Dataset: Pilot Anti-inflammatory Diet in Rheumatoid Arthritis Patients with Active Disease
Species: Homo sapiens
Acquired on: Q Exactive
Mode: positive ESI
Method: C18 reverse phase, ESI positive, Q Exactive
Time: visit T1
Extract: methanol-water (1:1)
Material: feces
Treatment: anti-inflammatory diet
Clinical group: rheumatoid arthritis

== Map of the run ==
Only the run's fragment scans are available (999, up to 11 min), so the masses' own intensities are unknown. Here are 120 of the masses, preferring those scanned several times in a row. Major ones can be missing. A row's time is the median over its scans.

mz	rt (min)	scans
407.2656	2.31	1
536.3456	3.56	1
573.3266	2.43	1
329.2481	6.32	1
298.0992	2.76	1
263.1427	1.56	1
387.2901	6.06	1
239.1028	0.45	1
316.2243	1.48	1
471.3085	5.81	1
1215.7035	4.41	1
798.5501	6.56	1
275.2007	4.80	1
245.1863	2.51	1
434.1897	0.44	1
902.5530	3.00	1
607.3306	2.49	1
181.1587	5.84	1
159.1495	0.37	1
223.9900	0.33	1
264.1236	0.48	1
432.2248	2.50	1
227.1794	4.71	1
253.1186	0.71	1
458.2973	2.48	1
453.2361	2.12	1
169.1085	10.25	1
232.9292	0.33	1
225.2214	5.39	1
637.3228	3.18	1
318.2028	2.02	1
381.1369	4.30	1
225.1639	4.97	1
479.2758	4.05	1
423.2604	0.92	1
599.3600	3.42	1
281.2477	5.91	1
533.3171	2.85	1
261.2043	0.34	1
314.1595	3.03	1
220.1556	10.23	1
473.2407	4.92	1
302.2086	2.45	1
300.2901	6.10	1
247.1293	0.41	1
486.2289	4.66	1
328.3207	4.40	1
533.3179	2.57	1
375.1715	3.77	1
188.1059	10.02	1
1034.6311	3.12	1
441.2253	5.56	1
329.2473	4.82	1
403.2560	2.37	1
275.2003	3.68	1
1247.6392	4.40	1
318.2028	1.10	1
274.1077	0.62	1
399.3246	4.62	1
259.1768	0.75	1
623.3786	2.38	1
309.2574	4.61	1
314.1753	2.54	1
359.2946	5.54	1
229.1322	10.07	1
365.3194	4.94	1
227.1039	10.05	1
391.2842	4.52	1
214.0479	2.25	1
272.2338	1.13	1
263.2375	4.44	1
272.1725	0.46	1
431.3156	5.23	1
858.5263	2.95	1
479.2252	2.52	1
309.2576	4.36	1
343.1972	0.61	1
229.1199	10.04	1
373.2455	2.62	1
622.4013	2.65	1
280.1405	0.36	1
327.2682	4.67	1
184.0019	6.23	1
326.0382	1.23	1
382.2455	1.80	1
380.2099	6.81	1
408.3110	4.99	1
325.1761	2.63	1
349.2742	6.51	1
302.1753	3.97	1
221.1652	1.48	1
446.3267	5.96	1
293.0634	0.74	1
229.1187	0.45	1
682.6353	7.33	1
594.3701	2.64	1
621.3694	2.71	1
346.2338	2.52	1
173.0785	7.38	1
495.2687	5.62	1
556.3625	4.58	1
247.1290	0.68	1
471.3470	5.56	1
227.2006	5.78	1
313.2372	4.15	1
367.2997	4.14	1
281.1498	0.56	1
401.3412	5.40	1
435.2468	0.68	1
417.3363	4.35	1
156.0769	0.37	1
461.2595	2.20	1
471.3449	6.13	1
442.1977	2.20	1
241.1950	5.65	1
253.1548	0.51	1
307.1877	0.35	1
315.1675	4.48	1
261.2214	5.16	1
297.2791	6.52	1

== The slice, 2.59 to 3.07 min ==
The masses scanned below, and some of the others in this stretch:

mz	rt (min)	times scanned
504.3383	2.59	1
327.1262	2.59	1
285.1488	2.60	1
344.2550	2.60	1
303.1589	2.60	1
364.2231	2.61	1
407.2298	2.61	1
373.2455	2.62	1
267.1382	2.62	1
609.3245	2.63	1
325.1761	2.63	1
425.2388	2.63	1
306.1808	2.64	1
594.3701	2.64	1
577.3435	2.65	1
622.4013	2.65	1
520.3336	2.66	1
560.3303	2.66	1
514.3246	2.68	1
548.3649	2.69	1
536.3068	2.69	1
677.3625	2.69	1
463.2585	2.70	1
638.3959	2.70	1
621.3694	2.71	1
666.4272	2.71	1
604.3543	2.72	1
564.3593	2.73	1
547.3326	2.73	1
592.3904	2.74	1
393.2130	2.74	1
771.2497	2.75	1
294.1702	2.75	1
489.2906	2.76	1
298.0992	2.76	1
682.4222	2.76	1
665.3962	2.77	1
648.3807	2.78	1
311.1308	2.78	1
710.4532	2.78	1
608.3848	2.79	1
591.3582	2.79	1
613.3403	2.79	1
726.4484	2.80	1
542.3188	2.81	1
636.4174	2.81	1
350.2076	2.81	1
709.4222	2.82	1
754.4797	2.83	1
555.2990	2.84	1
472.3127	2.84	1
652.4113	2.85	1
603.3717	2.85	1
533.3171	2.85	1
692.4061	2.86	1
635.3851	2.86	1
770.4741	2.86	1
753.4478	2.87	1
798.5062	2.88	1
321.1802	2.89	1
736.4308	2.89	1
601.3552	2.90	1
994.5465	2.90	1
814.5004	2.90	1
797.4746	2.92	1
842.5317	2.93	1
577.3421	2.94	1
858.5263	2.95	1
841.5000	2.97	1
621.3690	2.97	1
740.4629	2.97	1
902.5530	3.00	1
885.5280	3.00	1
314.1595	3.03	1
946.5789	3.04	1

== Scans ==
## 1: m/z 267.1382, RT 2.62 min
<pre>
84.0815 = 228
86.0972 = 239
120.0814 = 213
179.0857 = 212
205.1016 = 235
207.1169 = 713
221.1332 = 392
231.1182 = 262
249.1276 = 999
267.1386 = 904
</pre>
Level 4: C18H19O2+.
Assigned peaks: 267.1386 precursor; 249.1276 C18H17O+; 231.1182 C18H15+; 221.1332 C17H17+; 207.1169 C16H15+; 205.1016 C16H13+; 179.0857 C14H11+

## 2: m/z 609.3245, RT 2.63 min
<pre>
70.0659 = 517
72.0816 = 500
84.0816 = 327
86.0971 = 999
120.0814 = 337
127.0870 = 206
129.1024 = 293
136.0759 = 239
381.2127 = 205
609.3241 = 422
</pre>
Ion C26H46N6NaO9+, likely [M+Na]+ of C26H46N6O9; structure open. Another ion of the same compound would help confirm this. (p = 0.70).
Assigned peaks: 609.3241 precursor; 136.0759 C8H10NO+; 129.1024 C6H13N2O+; 127.0870 C6H11N2O+; 120.0814 C8H10N+; 86.0971 C5H12N+; 84.0816 C5H10N+; 72.0816 C4H10N+; 70.0659 C4H8N+

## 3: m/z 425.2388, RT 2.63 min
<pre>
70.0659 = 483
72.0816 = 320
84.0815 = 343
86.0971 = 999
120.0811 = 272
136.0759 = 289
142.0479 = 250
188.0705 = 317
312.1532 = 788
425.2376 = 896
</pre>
Ion C18H34N4NaO6+, likely [M+Na]+ of C18H34N4O6; structure open. Another ion of the same compound would help confirm this. (p = 0.91).
Assigned peaks: 425.2376 precursor; 312.1532 C12H23N3NaO5+; 188.0705 C11H10NO2+; 142.0479 C4H9NNaO3+; 136.0759 C8H10NO+; 120.0811 C8H10N+; 86.0971 C5H12N+; 84.0815 C5H10N+; 72.0816 C4H10N+; 70.0659 C4H8N+

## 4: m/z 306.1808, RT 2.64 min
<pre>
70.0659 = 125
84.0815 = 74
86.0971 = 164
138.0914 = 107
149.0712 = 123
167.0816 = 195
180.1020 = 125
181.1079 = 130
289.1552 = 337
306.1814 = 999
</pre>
Best ion formula, uncertain: C16H24N3O3+. A better scan would help confirm this. (p = 0.79).
Assigned peaks: 306.1814 precursor; 289.1552 C16H21N2O3+; 180.1020 C10H14NO2+; 167.0816 C8H11N2O2+; 149.0712 C8H9N2O+; 138.0914 C8H12NO+; 86.0971 C5H12N+; 84.0815 C5H10N+; 70.0659 C4H8N+

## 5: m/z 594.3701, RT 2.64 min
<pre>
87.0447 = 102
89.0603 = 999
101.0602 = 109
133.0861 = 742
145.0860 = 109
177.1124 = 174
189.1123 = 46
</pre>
Ion C25H56NO14+, likely [M+NH4]+ of C25H52O14; structure open. (p = 0.97). Class: Glycerolipids.
Assigned peaks: 189.1123 C9H17O4+; 177.1124 C8H17O4+; 145.0860 C7H13O3+; 133.0861 C6H13O3+; 101.0602 C5H9O2+; 89.0603 C4H9O2+; 87.0447 C4H7O2+
Structure candidates for C25H52O14 [M+NH4]+, most likely first: 7% OCCOCCOCCOCCOCCOCCOCC(O)COCCOCCOCCOCCOCCO (in silico); 5% OCCOCCOCCOCCOCCOCCOCCOCCOCCOCCOCCOCC(O)CO (in silico); 4% COC(O)COCCOCCOCCOCCOCCOCCOCCOCCOCCOCCOCCO; 3% OCCOCCOCCOCCOCCOCCOCCOCC(O)COCCOCCOCCOCCO (in silico); 81% something else

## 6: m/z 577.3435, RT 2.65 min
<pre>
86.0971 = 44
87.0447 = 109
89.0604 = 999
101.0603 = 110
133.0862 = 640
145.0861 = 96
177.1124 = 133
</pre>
Comes out with scan 5, and together they fit one molecule, C25H52O14, as [M+NH4]+ there and [M+H]+ here. So this ion is probably C25H53O14+.
Assigned peaks: 177.1124 C8H17O4+; 145.0861 C7H13O3+; 133.0862 C6H13O3+; 101.0603 C5H9O2+; 89.0604 C4H9O2+; 87.0447 C4H7O2+

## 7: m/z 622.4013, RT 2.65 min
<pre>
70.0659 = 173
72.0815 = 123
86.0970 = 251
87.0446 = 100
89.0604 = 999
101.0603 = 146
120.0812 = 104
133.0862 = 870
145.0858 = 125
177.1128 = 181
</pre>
Ion formula C27H60NO14+; adduct and structure open. (p = 0.92). Class: Organooxygen compounds.
Assigned peaks: 177.1128 C8H17O4+; 145.0858 C7H13O3+; 133.0862 C6H13O3+; 101.0603 C5H9O2+; 89.0604 C4H9O2+; 87.0446 C4H7O2+

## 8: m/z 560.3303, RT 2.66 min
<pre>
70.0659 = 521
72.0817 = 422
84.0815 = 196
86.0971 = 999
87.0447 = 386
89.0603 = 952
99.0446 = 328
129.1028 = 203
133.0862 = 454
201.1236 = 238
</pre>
Best ion formula, uncertain: C24H50NO13+. A better scan would help confirm this. (p = 0.67).
Assigned peaks: 133.0862 C6H13O3+; 99.0446 C5H7O2+; 89.0603 C4H9O2+; 87.0447 C4H7O2+

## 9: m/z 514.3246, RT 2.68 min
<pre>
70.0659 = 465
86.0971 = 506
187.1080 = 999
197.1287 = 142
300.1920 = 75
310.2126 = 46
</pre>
Best ion formula, uncertain: C24H44N5O7+. (p = 0.67).
Assigned peaks: 310.2126 C16H28N3O3+; 300.1920 C14H26N3O4+; 197.1287 C10H17N2O2+; 187.1080 C8H15N2O3+; 86.0971 C5H12N+; 70.0659 C4H8N+

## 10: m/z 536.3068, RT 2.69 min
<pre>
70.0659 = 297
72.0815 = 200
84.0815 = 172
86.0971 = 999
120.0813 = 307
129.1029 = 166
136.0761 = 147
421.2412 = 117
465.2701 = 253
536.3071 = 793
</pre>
Best ion formula, uncertain: C26H42N5O7+. This spectrum alone may not be enough to confirm it. (p = 0.67).
Assigned peaks: 536.3071 precursor; 136.0761 C8H10NO+; 129.1029 C6H13N2O+; 120.0813 C8H10N+; 86.0971 C5H12N+; 84.0815 C5H10N+; 72.0815 C4H10N+; 70.0659 C4H8N+
Structure candidates for C26H41N5O7 [M+H]+, most likely first: 12% CCC(C)C(N)C(=O)NC(CCC(=O)O)C(=O)NC(CCCCN)C(=O)NC(Cc1ccccc1)C(=O)O (in silico); 88% something else

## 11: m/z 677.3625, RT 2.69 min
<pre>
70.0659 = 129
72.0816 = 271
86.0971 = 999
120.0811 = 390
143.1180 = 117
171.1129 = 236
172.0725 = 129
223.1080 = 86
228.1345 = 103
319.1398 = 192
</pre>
Small ions: 172.0725 C6H10N3O3+, 143.1180 C7H15N2O+, 120.0811 C8H10N+, 86.0971 C5H12N+, 72.0816 C4H10N+, 70.0659 C4H8N+. Formula: undetermined. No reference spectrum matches.

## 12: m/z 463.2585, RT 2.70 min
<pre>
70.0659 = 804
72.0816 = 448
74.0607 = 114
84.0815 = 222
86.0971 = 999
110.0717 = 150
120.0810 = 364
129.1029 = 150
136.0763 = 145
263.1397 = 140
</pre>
Small ions: 136.0763 C8H10NO+, 129.1029 C6H13N2O+, 120.0810 C8H10N+, 110.0717 C5H8N3+, 86.0971 C5H12N+, 84.0815 C5H10N+, 74.0607 C3H8NO+, 72.0816 C4H10N+, 70.0659 C4H8N+. Formula: undetermined. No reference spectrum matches.

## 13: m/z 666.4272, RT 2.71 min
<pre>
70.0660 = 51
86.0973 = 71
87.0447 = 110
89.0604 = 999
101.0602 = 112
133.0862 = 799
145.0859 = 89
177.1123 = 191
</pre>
Ion C29H64NO15+, likely [M+NH4]+ of C29H60O15; structure open. (p = 0.81). Class: Organooxygen compounds.
Assigned peaks: 177.1123 C8H17O4+; 145.0859 C7H13O3+; 133.0862 C6H13O3+; 101.0602 C5H9O2+; 89.0604 C4H9O2+; 87.0447 C4H7O2+
Structure candidates for C29H60O15 [M+NH4]+, most likely first: 16% COCCOCCOCCOCCOCCOCCOCCOCCOCCOCCOCCOCCOCCOCCO; 6% OCCOCCOCCOCCOCCOCCOCCCOCCOCCOCCOCCOCCOCCOCCO (in silico); 78% something else

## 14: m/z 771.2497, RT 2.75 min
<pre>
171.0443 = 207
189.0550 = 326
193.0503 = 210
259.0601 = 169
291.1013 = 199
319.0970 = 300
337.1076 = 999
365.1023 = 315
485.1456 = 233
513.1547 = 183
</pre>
Best ion formula, uncertain: C38H43O17+. (p = 0.72).
Assigned peaks: 513.1547 C30H25O8+; 485.1456 C25H25O10+; 365.1023 C21H17O6+; 337.1076 C20H17O5+; 319.0970 C20H15O4+; 259.0601 C14H11O5+; 193.0503 C10H9O4+; 189.0550 C11H9O3+; 171.0443 C11H7O2+
Structure candidates for C38H42O17 [M+H]+, most likely first: 20% Cc1cc(O)c(-c2cc(=O)c3c(C)cc(O)c(C4OC(CO)C(O)C(O)C4O)c3o2)c(CC(=O)c2c(C)cc(O)c(C3OC(CO)C(O)C(O)C3O)c2O)c1; 80% something else

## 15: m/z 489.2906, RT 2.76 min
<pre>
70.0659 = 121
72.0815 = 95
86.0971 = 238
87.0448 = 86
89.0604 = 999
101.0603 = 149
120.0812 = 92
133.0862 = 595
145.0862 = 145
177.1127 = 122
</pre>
Small ions: 145.0862 C7H13O3+, 133.0862 C6H13O3+, 120.0812 C8H10N+, 101.0603 C5H9O2+, 89.0604 C4H9O2+, 87.0448 C4H7O2+, 86.0971 C5H12N+, 72.0815 C4H10N+, 70.0659 C4H8N+. Formula: undetermined. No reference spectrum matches.

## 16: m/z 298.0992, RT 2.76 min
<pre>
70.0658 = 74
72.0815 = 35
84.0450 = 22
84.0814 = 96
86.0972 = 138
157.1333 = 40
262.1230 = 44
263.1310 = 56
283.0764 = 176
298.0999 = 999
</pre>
Precursor loses HCl to 262.1230. Ranked ion formulas (unconfirmed): C18H17ClNO+, score 0.68. Top candidate: [M+H]+ of C18H16ClNO. Under C18H17ClNO+: peaks explained: 262.1230 C18H16NO+, 84.0814 C5H10N+, 84.0450 C4H6NO+, 72.0815 C4H10N+, 70.0658 C4H8N+. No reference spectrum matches.

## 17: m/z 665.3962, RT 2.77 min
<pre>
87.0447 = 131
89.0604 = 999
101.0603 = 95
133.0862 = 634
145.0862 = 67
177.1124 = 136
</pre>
Best ion formula, uncertain: C29H61O16+. (p = 0.56).
Assigned peaks: 177.1124 C8H17O4+; 145.0862 C7H13O3+; 133.0862 C6H13O3+; 101.0603 C5H9O2+; 89.0604 C4H9O2+; 87.0447 C4H7O2+
Structure candidates for C29H60O16 [M+H]+, most likely first: 5% OCCOCCOCCOCCOCCOCCOCCOCC(O)COCCOCCOCCOCCOCCOCCO (in silico); 3% OCCOCCOCCOCCOCCOCCOCCOCCOCCOCCOCCOCCOCCOCC(O)CO (in silico); 3% OCCOCCOCCOCCOCCOCCOCCOCOCCOCCOCCOCCOCCOCCOCCO (in silico); 89% something else

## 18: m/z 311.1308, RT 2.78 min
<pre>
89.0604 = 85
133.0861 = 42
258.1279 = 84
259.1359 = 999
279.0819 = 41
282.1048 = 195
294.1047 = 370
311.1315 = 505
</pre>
[M+H]+ of C19H19ClN2; best candidate, uncertain: Desloratadine, Clc1ccc2c(c1)CCc1cccnc1C2=C1CCNCC1. (p = 0.52). Class: Benzazepines.
Assigned peaks: 311.1315 precursor; 294.1047 C19H17ClN+; 282.1048 C18H17ClN+; 259.1359 C19H17N+•
Structure candidates for C19H19ClN2 [M+H]+, most likely first: 52% Desloratadine, Clc1ccc2c(c1)CCc1cccnc1C2=C1CCNCC1; 20% Clc1ccc2c(n1)C(=C1CCNCC1)c1ccccc1CC2; 10% Clc1ccc2c(c1)CC(=C1CCNCC1)c1ncccc1C2; 6% Clc1ccc2c(c1)CCc1ccncc1C2=C1CCNCC1; 12% something else

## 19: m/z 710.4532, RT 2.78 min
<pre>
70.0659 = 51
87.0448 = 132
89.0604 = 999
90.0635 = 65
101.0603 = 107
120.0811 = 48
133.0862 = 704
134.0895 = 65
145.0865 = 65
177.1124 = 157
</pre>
Ion C31H68NO16+, likely [M+NH4]+ of C31H64O16; structure open. (p = 0.83). Class: Organooxygen compounds.
Assigned peaks: 177.1124 C8H17O4+; 145.0865 C7H13O3+; 133.0862 C6H13O3+; 101.0603 C5H9O2+; 89.0604 C4H9O2+; 87.0448 C4H7O2+
Structure candidates for C31H64O16 [M+NH4]+, most likely first: 15% COCCOCCOCCOCCOCCOCCOCCOCCOCCOCCOCCOCCOCCOCCOCCO; 3% OCCOCCOCCOCCOCCOCCOCCCOCCOCCOCCOCCOCCOCCOCCOCCO (in silico); 3% CC(COCCOCCOCCOCCOCCOCCOCCO)OCCOCCOCCOCCOCCOCCOCCO (in silico); 3% OCCOCCOCCOCCOCCOCCOCCOCCCOCCOCCOCCOCCOCCOCCOCCO (in silico); 76% something else

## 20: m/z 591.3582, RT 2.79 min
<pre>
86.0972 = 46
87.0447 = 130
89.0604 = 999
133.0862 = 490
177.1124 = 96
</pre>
Level 3: C26H54O14 | [M+H]+ | HO-PEG13-OH or isomer | O(CCOCCOCCOCCOCCO)CCOCCOCCOCCOCCOCCOCCOCCO.
Assigned peaks: 177.1124 C8H17O4+; 133.0862 C6H13O3+; 89.0604 C4H9O2+; 87.0447 C4H7O2+

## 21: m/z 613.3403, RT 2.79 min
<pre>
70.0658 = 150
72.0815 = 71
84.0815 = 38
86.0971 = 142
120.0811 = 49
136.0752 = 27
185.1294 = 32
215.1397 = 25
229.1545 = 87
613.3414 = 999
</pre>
Elutes with scan 20, and together they fit one molecule, C26H54O14, as [M+H]+ there and [M+Na]+ here. Without that clue: Small ions: 120.0811 C8H10N+, 86.0971 C5H12N+, 84.0815 C5H10N+, 72.0815 C4H10N+, 70.0658 C4H8N+. Formula: undetermined. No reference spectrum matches.

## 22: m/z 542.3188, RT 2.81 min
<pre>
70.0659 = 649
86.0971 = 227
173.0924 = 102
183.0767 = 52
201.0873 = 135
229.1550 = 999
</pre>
Best ion formula, uncertain: C25H44N5O8+. (p = 0.90).
Assigned peaks: 229.1550 C11H21N2O3+; 201.0873 C8H13N2O4+; 183.0767 C8H11N2O3+; 173.0924 C7H13N2O3+; 86.0971 C5H12N+; 70.0659 C4H8N+

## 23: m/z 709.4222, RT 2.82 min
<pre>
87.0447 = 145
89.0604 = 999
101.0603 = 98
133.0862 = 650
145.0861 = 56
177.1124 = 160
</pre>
Best ion formula, uncertain: C31H65O17+. Another ion of the same compound would help confirm this. (p = 0.86).
Assigned peaks: 177.1124 C8H17O4+; 145.0861 C7H13O3+; 133.0862 C6H13O3+; 101.0603 C5H9O2+; 89.0604 C4H9O2+; 87.0447 C4H7O2+

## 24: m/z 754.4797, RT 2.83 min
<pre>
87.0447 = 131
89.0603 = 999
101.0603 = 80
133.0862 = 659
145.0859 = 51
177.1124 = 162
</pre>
[M+NH4]+ of C33H68O17; a weak lead is OCCCOCCOCCOCCOCCOCCOCCOCCOCCOCCOCCOCCOCCOCCOCCOCCO or something close to it. (p = 0.51).
Assigned peaks: 177.1124 C8H17O4+; 145.0859 C7H13O3+; 133.0862 C6H13O3+; 101.0603 C5H9O2+; 89.0603 C4H9O2+; 87.0447 C4H7O2+

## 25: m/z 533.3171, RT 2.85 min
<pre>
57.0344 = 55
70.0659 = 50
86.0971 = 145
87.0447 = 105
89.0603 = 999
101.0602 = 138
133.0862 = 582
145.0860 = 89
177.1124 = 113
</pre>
Small ions: 145.0860 C7H13O3+, 133.0862 C6H13O3+, 101.0602 C5H9O2+, 89.0603 C4H9O2+, 87.0447 C4H7O2+, 86.0971 C5H12N+, 70.0659 C4H8N+. Formula: undetermined. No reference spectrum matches.

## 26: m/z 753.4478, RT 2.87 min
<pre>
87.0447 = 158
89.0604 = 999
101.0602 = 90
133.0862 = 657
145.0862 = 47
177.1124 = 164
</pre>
Best ion formula, uncertain: C33H69O18+. (p = 0.58).
Assigned peaks: 177.1124 C8H17O4+; 145.0862 C7H13O3+; 133.0862 C6H13O3+; 101.0602 C5H9O2+; 89.0604 C4H9O2+; 87.0447 C4H7O2+

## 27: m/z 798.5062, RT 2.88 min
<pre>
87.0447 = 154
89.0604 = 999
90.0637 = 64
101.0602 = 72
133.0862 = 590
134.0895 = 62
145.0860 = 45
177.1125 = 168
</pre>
Best ion formula, uncertain: C35H76NO18+. (p = 0.65).
Assigned peaks: 177.1125 C8H17O4+; 145.0860 C7H13O3+; 133.0862 C6H13O3+; 101.0602 C5H9O2+; 89.0604 C4H9O2+; 87.0447 C4H7O2+
Structure candidates for C35H72O18 [M+NH4]+, most likely first: 17% COCCOCCOCCOCCOCCOCCOCCOCCOCCOCCOCCOCCOCCOCCOCCOCCOCCO; 4% OCCOCCOCCOCCOCCOCCOCCOCCOCCCOCCOCCOCCOCCOCCOCCOCCOCCO (in silico); 79% something else

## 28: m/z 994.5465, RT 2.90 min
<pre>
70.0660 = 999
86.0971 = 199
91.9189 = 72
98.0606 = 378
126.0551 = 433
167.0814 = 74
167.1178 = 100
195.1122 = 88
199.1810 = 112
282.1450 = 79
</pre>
Small ions: 126.0551 C6H8NO2+, 98.0606 C5H8NO+, 86.0971 C5H12N+, 70.0660 C4H8N+. Formula: undetermined. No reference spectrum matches.

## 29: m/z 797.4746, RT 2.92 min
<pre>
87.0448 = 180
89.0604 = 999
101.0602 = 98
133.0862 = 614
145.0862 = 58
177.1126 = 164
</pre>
Best ion formula, uncertain: C35H73O19+. (p = 0.69).
Assigned peaks: 177.1126 C8H17O4+; 145.0862 C7H13O3+; 133.0862 C6H13O3+; 101.0602 C5H9O2+; 89.0604 C4H9O2+; 87.0448 C4H7O2+

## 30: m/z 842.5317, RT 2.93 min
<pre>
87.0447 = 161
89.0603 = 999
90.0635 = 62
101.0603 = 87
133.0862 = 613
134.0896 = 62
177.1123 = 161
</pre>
Best ion formula, uncertain: C37H80NO19+. (p = 0.54).
Assigned peaks: 177.1123 C8H17O4+; 133.0862 C6H13O3+; 101.0603 C5H9O2+; 89.0603 C4H9O2+; 87.0447 C4H7O2+

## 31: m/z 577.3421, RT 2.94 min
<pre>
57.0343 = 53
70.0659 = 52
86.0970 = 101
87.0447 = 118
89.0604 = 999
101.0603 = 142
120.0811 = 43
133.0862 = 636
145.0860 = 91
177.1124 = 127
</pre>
Small ions: 133.0862 C6H13O3+, 101.0603 C5H9O2+, 89.0604 C4H9O2+, 87.0447 C4H7O2+, 86.0970 C5H12N+, 70.0659 C4H8N+. Formula: undetermined. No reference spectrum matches.

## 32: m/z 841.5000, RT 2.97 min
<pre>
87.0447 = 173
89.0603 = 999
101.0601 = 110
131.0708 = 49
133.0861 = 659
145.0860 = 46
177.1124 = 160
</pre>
Small ions: 133.0861 C6H13O3+, 101.0601 C5H9O2+, 89.0603 C4H9O2+, 87.0447 C4H7O2+. Formula: undetermined. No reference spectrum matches.

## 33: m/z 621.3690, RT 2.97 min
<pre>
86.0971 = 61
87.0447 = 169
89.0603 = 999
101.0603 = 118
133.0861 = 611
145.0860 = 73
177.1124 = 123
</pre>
Best ion formula, uncertain: C27H57O15+. (p = 0.89).
Assigned peaks: 177.1124 C8H17O4+; 145.0860 C7H13O3+; 133.0861 C6H13O3+; 101.0603 C5H9O2+; 89.0603 C4H9O2+; 87.0447 C4H7O2+

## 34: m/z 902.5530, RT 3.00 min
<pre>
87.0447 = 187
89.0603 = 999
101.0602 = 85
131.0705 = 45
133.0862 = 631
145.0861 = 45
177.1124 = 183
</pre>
Best ion formula, uncertain: C39H84NO21+. (p = 0.61).
Assigned peaks: 177.1124 C8H17O4+; 145.0861 C7H13O3+; 133.0862 C6H13O3+; 131.0705 C6H11O3+; 101.0602 C5H9O2+; 89.0603 C4H9O2+; 87.0447 C4H7O2+

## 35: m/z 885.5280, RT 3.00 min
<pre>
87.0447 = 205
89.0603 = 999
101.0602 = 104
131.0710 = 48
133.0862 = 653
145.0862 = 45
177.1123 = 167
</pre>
Small ions: 133.0862 C6H13O3+, 101.0602 C5H9O2+, 89.0603 C4H9O2+, 87.0447 C4H7O2+. Formula: undetermined. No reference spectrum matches.

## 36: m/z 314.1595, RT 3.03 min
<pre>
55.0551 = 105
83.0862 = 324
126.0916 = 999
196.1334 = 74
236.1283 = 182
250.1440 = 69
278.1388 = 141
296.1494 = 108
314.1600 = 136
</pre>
Ion formula C15H24NO6+; adduct and structure open. (p = 0.97).
Assigned peaks: 314.1600 precursor; 296.1494 C15H22NO5+; 278.1388 C15H20NO4+; 250.1440 C14H20NO3+; 236.1283 C13H18NO3+; 196.1334 C11H18NO2+; 126.0916 C7H12NO+; 83.0862 C6H11+; 55.0551 C4H7+

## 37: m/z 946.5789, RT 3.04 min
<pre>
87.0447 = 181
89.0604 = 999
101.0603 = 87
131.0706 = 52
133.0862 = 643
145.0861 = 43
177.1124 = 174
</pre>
Ion C41H88NO22+, likely [M+NH4]+ of C41H84O22; structure open. (p = 0.74).
Assigned peaks: 177.1124 C8H17O4+; 145.0861 C7H13O3+; 133.0862 C6H13O3+; 131.0706 C6H11O3+; 101.0603 C5H9O2+; 89.0604 C4H9O2+; 87.0447 C4H7O2+

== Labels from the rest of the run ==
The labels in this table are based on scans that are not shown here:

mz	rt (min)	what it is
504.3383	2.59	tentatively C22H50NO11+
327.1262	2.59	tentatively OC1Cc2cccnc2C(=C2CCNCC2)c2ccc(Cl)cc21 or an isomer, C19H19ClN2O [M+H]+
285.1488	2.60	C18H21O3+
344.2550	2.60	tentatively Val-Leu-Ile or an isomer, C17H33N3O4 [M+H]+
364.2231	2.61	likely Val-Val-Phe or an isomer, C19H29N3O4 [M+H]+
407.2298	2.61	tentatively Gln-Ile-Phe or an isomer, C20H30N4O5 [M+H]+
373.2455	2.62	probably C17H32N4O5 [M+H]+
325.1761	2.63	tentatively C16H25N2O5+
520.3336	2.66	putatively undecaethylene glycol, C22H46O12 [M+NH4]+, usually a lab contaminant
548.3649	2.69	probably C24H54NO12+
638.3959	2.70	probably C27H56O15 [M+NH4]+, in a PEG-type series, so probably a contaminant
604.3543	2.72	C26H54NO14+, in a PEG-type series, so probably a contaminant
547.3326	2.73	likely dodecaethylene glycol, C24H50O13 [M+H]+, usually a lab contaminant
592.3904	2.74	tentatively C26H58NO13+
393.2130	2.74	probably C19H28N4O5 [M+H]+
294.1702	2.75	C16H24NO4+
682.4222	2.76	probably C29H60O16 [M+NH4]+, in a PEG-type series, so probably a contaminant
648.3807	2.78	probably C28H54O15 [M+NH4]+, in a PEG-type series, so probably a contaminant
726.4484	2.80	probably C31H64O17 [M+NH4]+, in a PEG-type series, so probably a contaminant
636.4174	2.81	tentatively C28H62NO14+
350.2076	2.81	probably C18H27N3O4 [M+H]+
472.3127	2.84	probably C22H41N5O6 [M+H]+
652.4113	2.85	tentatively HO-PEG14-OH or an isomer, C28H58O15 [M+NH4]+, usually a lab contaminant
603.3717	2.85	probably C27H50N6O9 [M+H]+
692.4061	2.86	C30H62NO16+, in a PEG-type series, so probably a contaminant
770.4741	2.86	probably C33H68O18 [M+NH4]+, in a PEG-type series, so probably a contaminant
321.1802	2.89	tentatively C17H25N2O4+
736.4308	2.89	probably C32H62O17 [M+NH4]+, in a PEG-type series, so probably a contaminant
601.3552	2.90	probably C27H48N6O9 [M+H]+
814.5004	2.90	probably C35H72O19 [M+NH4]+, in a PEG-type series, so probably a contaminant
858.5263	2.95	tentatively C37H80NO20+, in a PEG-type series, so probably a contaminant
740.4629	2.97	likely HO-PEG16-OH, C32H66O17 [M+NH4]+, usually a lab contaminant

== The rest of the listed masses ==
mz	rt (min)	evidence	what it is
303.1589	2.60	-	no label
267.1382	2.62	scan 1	C18H19O2+
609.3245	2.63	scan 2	probably C26H46N6O9 [M+Na]+
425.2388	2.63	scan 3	probably C18H34N4O6 [M+Na]+
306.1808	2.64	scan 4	tentatively C16H24N3O3+
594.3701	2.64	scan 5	probably C25H52O14 [M+NH4]+, in a PEG-type series, so probably a contaminant
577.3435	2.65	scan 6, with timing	probably [M+H]+ of the molecule that gives 594.3701 (C25H52O14), in a PEG-type series, so probably a contaminant
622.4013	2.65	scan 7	C27H60NO14+, in a PEG-type series, so probably a contaminant
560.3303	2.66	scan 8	tentatively C24H50NO13+, in a PEG-type series, so probably a contaminant
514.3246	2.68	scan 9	tentatively C24H44N5O7+
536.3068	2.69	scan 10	tentatively C26H42N5O7+
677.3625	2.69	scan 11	no label
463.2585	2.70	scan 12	no label
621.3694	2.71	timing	probably [M+H]+ of the molecule that gives 638.3959 (C27H56O15), in a PEG-type series, so probably a contaminant
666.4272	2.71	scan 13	probably C29H60O15 [M+NH4]+, in a PEG-type series, so probably a contaminant
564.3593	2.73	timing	probably [M+NH4]+ of the molecule that gives 547.3326 (likely dodecaethylene glycol), usually a lab contaminant
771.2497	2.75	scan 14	tentatively C38H43O17+
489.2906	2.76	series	probably a PEG-type polymer or detergent, in a series 44.026 Da apart in neutral mass
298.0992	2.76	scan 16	no label
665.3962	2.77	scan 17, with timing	probably [M+H]+ of the molecule that gives 682.4222 (C29H60O16), in a PEG-type series, so probably a contaminant
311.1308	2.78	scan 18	tentatively Desloratadine, C19H19ClN2 [M+H]+
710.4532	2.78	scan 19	probably C31H64O16 [M+NH4]+, in a PEG-type series, so probably a contaminant
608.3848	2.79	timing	probably [M+NH4]+ of the molecule that gives 591.3582 (tentatively HO-PEG13-OH or an isomer), usually a lab contaminant
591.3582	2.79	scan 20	tentatively HO-PEG13-OH or an isomer, C26H54O14 [M+H]+, usually a lab contaminant
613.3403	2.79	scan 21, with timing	probably [M+Na]+ of the molecule that gives 591.3582 (tentatively HO-PEG13-OH or an isomer), usually a lab contaminant
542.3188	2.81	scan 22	tentatively C25H44N5O8+
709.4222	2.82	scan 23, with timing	probably [M+H]+ of the molecule that gives 726.4484 (C31H64O17), in a PEG-type series, so probably a contaminant
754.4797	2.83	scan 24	tentatively OCCCOCCOCCOCCOCCOCCOCCOCCOCCOCCOCCOCCOCCOCCOCCOCCO or an isomer, C33H68O17 [M+NH4]+, usually a lab contaminant
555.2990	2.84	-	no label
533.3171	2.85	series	probably a PEG-type polymer or detergent, in a series 44.026 Da apart in neutral mass
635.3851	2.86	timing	probably [M+H]+ of the molecule that gives 652.4113 (tentatively HO-PEG14-OH or an isomer), usually a lab contaminant
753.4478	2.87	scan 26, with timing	probably [M+H]+ of the molecule that gives 770.4741 (C33H68O18), in a PEG-type series, so probably a contaminant
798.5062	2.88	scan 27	tentatively C35H76NO18+, in a PEG-type series, so probably a contaminant
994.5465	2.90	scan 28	no label
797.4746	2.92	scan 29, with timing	probably [M+H]+ of the molecule that gives 814.5004 (C35H72O19), in a PEG-type series, so probably a contaminant
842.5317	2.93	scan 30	tentatively C37H80NO19+, in a PEG-type series, so probably a contaminant
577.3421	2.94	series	probably a PEG-type polymer or detergent, in a series 44.026 Da apart in neutral mass
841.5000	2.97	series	probably a PEG-type polymer or detergent, in a series 44.026 Da apart in neutral mass
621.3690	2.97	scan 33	tentatively C27H57O15+, in a PEG-type series, so probably a contaminant
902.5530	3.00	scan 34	tentatively C39H84NO21+, in a PEG-type series, so probably a contaminant
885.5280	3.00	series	probably a PEG-type polymer or detergent, in a series 44.026 Da apart in neutral mass
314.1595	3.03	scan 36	C15H24NO6+
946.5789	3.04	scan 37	probably C41H84O22 [M+NH4]+, in a PEG-type series, so probably a contaminant

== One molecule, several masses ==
- At 2.64 min, 2 masses probably come from one molecule, C25H52O14, in a PEG-type series, so probably a contaminant: 594.3701 [M+NH4]+ and 577.3435 [M+H]+.
- At 2.70 min, 2 masses probably come from one molecule, C27H56O15, in a PEG-type series, so probably a contaminant: 638.3959 [M+NH4]+ and 621.3694 [M+H]+.
- At 2.73 min, 2 masses probably come from one molecule, likely dodecaethylene glycol (C24H50O13), usually a lab contaminant: 547.3326 [M+H]+ and 564.3593 [M+NH4]+.
- At 2.76 min, 2 masses probably come from one molecule, C29H60O16, in a PEG-type series, so probably a contaminant: 682.4222 [M+NH4]+ and 665.3962 [M+H]+.
- At 2.79 min, 3 masses probably come from one molecule, tentatively HO-PEG13-OH or an isomer (C26H54O14), usually a lab contaminant: 591.3582 [M+H]+, 613.3403 [M+Na]+ and 608.3848 [M+NH4]+.
- At 2.80 min, 2 masses probably come from one molecule, C31H64O17, in a PEG-type series, so probably a contaminant: 726.4484 [M+NH4]+ and 709.4222 [M+H]+.
- At 2.85 min, 2 masses probably come from one molecule, tentatively HO-PEG14-OH or an isomer (C28H58O15), usually a lab contaminant: 652.4113 [M+NH4]+ and 635.3851 [M+H]+.
- At 2.86 min, 2 masses probably come from one molecule, C33H68O18, in a PEG-type series, so probably a contaminant: 770.4741 [M+NH4]+ and 753.4478 [M+H]+.
- At 2.90 min, 2 masses probably come from one molecule, C35H72O19, in a PEG-type series, so probably a contaminant: 814.5004 [M+NH4]+ and 797.4746 [M+H]+.